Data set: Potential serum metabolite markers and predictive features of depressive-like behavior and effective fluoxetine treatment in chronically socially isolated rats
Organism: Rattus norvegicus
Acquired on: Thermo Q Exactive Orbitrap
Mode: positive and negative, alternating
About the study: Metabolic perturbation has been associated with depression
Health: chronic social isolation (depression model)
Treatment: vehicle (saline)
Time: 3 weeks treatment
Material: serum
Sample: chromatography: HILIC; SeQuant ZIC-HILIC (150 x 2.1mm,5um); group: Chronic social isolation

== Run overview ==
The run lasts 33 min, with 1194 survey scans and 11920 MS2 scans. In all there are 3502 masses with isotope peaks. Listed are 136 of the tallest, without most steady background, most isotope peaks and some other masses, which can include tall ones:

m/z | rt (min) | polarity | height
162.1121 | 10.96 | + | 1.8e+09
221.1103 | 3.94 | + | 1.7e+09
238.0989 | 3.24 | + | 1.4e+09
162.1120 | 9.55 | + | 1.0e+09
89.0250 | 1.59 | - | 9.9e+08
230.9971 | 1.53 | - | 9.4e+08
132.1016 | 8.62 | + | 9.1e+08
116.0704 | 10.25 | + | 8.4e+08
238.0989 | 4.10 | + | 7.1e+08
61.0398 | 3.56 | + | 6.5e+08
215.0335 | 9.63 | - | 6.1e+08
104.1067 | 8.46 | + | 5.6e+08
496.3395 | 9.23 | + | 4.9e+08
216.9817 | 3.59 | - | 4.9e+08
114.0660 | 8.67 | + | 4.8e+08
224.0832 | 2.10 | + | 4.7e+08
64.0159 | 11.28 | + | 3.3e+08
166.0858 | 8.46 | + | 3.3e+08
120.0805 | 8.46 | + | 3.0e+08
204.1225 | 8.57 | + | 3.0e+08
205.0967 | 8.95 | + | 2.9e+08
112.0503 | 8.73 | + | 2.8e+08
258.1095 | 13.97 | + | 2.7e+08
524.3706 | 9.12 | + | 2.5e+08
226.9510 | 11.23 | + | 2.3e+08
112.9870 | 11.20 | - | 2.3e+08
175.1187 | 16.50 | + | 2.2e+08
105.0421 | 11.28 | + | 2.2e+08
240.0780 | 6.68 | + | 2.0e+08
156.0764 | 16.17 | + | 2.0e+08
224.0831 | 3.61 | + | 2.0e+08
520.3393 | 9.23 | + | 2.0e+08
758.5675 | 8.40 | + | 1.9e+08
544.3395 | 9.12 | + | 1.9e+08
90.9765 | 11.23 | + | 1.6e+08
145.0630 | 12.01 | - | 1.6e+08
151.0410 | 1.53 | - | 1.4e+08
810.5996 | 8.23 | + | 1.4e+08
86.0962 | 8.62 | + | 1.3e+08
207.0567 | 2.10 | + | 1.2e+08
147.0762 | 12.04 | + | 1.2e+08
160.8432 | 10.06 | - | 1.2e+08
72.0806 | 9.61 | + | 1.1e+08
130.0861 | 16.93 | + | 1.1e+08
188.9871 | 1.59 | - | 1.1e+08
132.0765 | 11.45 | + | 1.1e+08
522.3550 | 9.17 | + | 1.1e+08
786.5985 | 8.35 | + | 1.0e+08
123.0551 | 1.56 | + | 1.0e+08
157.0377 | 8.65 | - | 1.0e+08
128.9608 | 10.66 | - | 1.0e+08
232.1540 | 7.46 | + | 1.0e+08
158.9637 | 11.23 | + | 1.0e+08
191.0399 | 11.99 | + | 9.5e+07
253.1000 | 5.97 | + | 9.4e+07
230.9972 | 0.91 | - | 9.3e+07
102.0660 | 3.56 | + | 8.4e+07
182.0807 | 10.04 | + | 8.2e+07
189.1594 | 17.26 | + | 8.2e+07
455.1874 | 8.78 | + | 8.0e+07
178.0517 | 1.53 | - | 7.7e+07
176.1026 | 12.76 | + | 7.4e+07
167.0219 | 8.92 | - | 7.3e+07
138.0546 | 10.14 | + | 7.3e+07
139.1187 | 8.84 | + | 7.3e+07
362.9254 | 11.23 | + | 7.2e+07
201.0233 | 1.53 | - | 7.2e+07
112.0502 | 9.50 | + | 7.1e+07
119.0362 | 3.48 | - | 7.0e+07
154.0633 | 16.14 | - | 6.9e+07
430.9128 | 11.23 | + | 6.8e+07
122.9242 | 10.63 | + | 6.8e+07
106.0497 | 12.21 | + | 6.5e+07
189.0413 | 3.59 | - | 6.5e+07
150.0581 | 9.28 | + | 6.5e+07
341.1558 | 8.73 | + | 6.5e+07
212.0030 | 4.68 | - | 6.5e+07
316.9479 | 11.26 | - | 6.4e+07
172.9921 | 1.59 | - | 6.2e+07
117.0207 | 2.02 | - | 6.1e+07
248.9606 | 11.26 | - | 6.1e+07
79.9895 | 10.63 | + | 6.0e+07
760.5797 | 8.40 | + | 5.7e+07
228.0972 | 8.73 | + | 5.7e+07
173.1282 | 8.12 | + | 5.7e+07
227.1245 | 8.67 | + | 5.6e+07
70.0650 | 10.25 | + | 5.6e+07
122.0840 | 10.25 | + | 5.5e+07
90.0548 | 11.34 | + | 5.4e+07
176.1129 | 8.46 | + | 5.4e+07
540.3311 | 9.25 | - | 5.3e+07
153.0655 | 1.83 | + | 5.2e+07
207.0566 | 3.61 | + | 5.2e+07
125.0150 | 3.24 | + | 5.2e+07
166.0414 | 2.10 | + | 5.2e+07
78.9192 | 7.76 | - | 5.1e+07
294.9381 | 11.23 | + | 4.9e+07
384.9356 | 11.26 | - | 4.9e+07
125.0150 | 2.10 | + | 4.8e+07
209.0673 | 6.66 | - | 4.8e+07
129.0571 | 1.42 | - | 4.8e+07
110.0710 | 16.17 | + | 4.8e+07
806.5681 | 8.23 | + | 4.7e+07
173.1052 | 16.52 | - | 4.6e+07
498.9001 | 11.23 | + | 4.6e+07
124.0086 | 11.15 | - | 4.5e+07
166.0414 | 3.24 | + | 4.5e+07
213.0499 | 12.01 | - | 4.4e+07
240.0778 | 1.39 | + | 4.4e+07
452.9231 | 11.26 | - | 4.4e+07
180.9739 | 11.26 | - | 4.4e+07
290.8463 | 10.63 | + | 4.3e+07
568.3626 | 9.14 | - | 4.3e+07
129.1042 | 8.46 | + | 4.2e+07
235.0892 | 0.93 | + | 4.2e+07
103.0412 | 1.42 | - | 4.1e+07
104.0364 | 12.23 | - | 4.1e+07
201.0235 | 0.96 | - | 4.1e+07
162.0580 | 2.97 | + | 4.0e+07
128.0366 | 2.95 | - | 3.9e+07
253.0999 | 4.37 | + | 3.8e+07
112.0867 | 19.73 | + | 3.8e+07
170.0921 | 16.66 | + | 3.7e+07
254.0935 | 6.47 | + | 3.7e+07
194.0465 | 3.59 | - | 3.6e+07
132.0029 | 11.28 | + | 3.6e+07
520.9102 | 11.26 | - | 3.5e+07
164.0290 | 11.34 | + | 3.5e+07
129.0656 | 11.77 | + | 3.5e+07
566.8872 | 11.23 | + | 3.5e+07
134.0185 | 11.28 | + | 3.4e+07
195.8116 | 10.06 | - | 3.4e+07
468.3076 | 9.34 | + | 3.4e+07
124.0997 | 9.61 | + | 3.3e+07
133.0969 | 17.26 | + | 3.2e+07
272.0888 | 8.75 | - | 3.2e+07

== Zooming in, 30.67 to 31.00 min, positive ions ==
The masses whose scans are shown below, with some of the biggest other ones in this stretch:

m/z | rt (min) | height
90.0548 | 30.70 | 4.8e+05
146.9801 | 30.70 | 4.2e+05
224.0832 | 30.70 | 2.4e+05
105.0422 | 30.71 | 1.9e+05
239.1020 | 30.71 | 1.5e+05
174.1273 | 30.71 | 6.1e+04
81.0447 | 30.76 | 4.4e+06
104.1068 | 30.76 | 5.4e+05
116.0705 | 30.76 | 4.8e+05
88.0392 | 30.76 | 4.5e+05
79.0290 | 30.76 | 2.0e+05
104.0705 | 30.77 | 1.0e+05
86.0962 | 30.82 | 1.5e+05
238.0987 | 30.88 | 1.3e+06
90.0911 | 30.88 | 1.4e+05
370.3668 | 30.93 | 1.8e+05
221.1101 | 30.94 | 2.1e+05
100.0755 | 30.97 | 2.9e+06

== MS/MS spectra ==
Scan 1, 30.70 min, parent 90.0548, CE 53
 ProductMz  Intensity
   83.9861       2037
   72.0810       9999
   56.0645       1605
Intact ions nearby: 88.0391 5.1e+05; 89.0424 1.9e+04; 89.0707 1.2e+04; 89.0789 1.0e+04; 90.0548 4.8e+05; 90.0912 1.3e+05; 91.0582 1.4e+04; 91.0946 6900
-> The ion is C3H8NO2+. Much of the strong signal is not assigned to this ion.

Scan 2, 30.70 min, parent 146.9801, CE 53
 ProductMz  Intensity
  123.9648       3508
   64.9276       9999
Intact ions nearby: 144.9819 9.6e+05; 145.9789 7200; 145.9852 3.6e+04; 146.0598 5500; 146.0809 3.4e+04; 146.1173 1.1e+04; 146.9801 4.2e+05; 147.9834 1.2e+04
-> Reads as inorganic or metal-containing ion.

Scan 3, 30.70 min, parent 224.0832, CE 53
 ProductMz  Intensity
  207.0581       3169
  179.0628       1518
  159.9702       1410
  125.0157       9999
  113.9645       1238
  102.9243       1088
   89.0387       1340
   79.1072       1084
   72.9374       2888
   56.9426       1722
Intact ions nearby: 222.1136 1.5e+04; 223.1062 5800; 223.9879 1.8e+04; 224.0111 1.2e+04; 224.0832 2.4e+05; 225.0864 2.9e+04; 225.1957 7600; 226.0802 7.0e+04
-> The ion is C12H15ClNO+.
Peak assignments: 207.0581 = C12H12ClO+; 179.0628 = C11H12Cl+; 125.0157 = C7H6Cl+; 89.0387 = C7H5+

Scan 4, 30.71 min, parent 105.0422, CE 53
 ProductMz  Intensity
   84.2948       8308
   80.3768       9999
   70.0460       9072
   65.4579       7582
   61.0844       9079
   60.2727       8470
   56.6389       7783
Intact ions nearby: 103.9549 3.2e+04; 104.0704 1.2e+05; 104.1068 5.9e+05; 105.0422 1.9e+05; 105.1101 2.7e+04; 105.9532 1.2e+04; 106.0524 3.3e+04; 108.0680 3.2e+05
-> The ion is C4H6N2Na+. Another ion of the same compound would help confirm this. Much of the strong signal is not assigned to this ion.

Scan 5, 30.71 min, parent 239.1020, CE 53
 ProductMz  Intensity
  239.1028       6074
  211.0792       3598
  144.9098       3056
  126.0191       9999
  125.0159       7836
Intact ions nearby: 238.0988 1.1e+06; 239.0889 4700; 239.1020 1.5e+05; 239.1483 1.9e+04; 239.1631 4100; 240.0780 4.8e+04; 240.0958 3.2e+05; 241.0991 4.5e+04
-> Tentative composition C11H15N2O4+.

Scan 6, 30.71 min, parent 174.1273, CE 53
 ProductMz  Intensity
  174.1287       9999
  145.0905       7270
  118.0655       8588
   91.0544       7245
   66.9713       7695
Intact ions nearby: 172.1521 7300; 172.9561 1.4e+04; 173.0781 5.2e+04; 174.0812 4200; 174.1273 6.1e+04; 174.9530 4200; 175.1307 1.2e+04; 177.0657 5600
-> The ion is C12H16N+.
Peak assignments: 174.1287 = C12H16N+ precursor; 118.0655 = C8H8N+; 91.0544 = C7H7+

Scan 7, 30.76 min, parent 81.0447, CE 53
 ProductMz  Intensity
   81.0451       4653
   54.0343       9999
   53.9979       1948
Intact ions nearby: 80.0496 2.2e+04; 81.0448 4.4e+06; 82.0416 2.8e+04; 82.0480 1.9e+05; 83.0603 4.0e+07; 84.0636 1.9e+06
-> C4H5N2+; most likely C4H4N2 as [M+H]+. No structure assigned.
Peak assignments: 81.0451 = C4H5N2+ precursor; 54.0343 = C3H4N+
Candidates for C4H4N2 [M+H]+, with the chance of each: Pyrimidine, c1cncnc1, p=0.29; Pyridazine, c1ccnnc1, p=0.07; Pyrazine, c1cnccn1, p=0.07; something else, p=0.57

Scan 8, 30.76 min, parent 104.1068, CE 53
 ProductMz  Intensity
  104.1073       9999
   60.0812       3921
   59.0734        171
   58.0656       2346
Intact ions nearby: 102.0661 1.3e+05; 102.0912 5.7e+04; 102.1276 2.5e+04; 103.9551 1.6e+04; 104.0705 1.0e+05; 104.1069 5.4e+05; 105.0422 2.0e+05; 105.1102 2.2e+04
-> Tentatively Choline, C[N+](C)(C)CCO (C5H14NO, [M]+). Likely class: Organonitrogen compounds.
Peak assignments: 104.1073 = C5H14NO+ precursor; 60.0812 = C3H10N+; 58.0656 = C3H8N+
Candidates for C5H14NO [M]+, with the chance of each: Choline, C[N+](C)(C)CCO, p=0.67; something else, p=0.33

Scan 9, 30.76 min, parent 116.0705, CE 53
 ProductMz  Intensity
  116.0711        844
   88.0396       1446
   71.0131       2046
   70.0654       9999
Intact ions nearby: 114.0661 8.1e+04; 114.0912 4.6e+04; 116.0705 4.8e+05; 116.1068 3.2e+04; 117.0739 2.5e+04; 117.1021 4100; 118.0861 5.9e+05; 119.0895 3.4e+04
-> Tentatively Proline, O=C(O)C1CCCN1 (C5H9NO2, [M+H]+). Likely class: Carboxylic acids and derivatives.
Peak assignments: 116.0711 = C5H10NO2+ precursor; 88.0396 = C3H6NO2+; 71.0131 = C3H3O2+; 70.0654 = C4H8N+
Candidates for C5H9NO2 [M+H]+, with the chance of each: Proline, O=C(O)C1CCCN1, p=0.59; something else, p=0.41

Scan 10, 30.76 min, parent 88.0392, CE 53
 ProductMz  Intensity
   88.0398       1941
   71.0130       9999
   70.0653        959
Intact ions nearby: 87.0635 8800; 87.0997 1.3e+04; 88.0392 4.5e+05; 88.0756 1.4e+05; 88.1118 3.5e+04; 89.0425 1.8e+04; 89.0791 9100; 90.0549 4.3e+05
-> The ion is C3H6NO2+.
Peak assignments: 88.0398 = C3H6NO2+ precursor; 71.0130 = C3H3O2+

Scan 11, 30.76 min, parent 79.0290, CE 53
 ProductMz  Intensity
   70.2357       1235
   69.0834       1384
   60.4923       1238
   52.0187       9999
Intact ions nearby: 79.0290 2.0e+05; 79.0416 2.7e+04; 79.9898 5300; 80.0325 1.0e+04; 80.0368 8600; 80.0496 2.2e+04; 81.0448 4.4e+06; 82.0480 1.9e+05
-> The ion is C4H3N2+. A better scan would help confirm this.
Peak assignments: 52.0187 = C3H2N+

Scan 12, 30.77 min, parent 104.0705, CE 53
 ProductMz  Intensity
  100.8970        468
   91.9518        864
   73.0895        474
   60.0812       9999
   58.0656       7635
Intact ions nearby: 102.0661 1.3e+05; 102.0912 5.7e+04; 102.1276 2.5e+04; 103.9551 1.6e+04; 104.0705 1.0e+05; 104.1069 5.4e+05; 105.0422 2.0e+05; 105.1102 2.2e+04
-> C4H10NO2+; most likely C4H9NO2 as [M+H]+. No structure assigned.
Peak assignments: 60.0812 = C3H10N+; 58.0656 = C3H8N+
Candidates for C4H9NO2 [M+H]+, with the chance of each: N-Ethylglycine, CCNCC(=O)O, p=0.33; Dimethylglycine, CN(C)CC(=O)O, p=0.09; 2-aminobutyric acid, CCC(N)C(=O)O, p=0.06; Methyl L-alaninate, COC(=O)C(C)N, p=0.04; something else, p=0.48

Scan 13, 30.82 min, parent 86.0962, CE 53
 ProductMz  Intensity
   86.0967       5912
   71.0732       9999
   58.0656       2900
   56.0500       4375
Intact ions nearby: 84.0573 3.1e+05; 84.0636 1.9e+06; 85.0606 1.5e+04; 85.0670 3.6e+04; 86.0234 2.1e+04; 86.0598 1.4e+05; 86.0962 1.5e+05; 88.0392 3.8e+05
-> The ion is C5H12N+. Likely class: Organonitrogen compounds.
Peak assignments: 86.0967 = C5H12N+ precursor; 58.0656 = C3H8N+; 56.0500 = C3H6N+

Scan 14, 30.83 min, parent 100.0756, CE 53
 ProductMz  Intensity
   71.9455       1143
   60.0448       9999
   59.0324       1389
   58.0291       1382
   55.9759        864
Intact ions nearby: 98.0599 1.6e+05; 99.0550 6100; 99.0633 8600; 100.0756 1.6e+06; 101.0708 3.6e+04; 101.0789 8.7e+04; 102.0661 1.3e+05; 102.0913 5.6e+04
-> The ion is C5H10NO+.
Peak assignments: 60.0448 = C2H6NO+; 58.0291 = C2H4NO+
Candidates for C5H9NO [M+H]+, with the chance of each: alpha-Valerolactam, CCCC1NC1=O, p=0.08; 3-propan-2-ylaziridin-2-one, CC(C)C1NC1=O, p=0.05; N-methylcyclopropanecarboxamide, CNC(=O)C1CC1, p=0.04; something else, p=0.83

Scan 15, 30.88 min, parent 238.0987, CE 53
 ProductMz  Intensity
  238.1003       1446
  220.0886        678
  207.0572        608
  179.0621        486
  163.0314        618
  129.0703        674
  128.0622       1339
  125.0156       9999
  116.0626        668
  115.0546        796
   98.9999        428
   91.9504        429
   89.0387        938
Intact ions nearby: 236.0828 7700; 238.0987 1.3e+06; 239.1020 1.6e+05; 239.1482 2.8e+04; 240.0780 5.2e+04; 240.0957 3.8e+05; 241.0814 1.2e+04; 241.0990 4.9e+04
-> Neutral formula C13H16ClNO ([M+H]+); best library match Ketamine, SMILES N(C)C1(c2ccccc2Cl)CCCCC1=O. Stereochemistry is not determined.
Peak assignments: 238.1003 = C13H17ClNO+ precursor; 163.0314 = C10H8Cl+; 129.0703 = C10H9+; 128.0622 = C10H8+•; 125.0156 = C7H6Cl+ chlorobenzyl; 115.0546 = C9H7+; 98.9999 = C5H4Cl+; 89.0387 = C7H5+

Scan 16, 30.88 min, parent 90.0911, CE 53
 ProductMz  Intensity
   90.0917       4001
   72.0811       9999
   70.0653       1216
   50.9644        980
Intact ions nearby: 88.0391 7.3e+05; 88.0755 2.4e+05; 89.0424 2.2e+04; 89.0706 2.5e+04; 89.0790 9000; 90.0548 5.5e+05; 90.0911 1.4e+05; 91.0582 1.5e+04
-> C4H12NO+; most likely C4H11NO as [M+H]+. No structure assigned.
Peak assignments: 90.0917 = C4H12NO+ precursor; 72.0811 = C4H10N+
Candidates for C4H11NO [M+H]+, with the chance of each: Dimethylethanolamine, CN(C)CCO, p=0.41; 2-(ethylamino)ethanol, CCNCCO, p=0.09; propan-2-yloxymethanamine, CC(C)OCN, p=0.04; something else, p=0.46

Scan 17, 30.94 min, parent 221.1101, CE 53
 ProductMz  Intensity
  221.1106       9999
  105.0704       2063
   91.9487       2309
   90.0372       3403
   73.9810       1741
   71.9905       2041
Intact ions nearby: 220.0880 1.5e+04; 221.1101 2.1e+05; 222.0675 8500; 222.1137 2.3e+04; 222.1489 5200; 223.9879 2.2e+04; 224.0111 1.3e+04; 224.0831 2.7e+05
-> [M+H]+ of C12H16N2S: Xylazine, Cc1cccc(C)c1NC1=NCCCS1.
Peak assignments: 221.1106 = C12H17N2S+ precursor; 105.0704 = C8H9+ (*c1c(C)cccc1C); 90.0372 = C3H8NS+; 71.9905 = C2H2NS+
Candidates for C12H16N2S [M+H]+, with the chance of each: Xylazine, Cc1cccc(C)c1NC1=NCCCS1, p=0.96; something else, p=0.04

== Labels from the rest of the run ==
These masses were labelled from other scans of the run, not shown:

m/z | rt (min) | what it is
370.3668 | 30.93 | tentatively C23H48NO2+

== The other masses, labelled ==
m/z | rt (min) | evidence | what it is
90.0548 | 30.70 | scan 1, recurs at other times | probably C3H8NO2+ (the spectrum may be mixed) (perhaps background, or a peak's tail)
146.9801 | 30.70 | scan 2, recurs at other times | probably an inorganic or metal-containing ion (perhaps background, or a peak's tail)
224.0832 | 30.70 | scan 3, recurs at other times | C12H15ClNO+ (perhaps background, or a peak's tail)
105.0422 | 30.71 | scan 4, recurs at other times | probably C4H6N2Na+ (the spectrum may be mixed) (perhaps background, or a peak's tail)
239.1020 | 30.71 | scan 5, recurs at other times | tentatively C11H15N2O4+ (perhaps background, or a peak's tail)
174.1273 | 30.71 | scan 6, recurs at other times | C12H16N+ (perhaps background, or a peak's tail)
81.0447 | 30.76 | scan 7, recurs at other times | probably C4H4N2 [M+H]+ (perhaps background, or a peak's tail)
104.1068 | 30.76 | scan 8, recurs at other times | tentatively Choline, C5H14NO [M]+ (perhaps background, or a peak's tail)
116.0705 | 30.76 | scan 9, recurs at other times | tentatively Proline, C5H9NO2 [M+H]+ (perhaps background, or a peak's tail)
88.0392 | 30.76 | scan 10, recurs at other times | C3H6NO2+ (perhaps background, or a peak's tail)
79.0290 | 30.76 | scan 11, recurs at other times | probably C4H3N2+ (perhaps background, or a peak's tail)
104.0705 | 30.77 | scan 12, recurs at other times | probably C4H9NO2 [M+H]+ (perhaps background, or a peak's tail)
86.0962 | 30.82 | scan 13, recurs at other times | C5H12N+ (perhaps background, or a peak's tail)
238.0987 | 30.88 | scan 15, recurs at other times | putatively Ketamine, C13H16ClNO [M+H]+ (perhaps background, or a peak's tail)
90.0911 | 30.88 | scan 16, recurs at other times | probably C4H11NO [M+H]+ (perhaps background, or a peak's tail)
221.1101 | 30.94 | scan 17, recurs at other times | Xylazine, C12H16N2S [M+H]+ (perhaps background, or a peak's tail)
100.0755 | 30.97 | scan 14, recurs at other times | C5H10NO+ (perhaps background, or a peak's tail)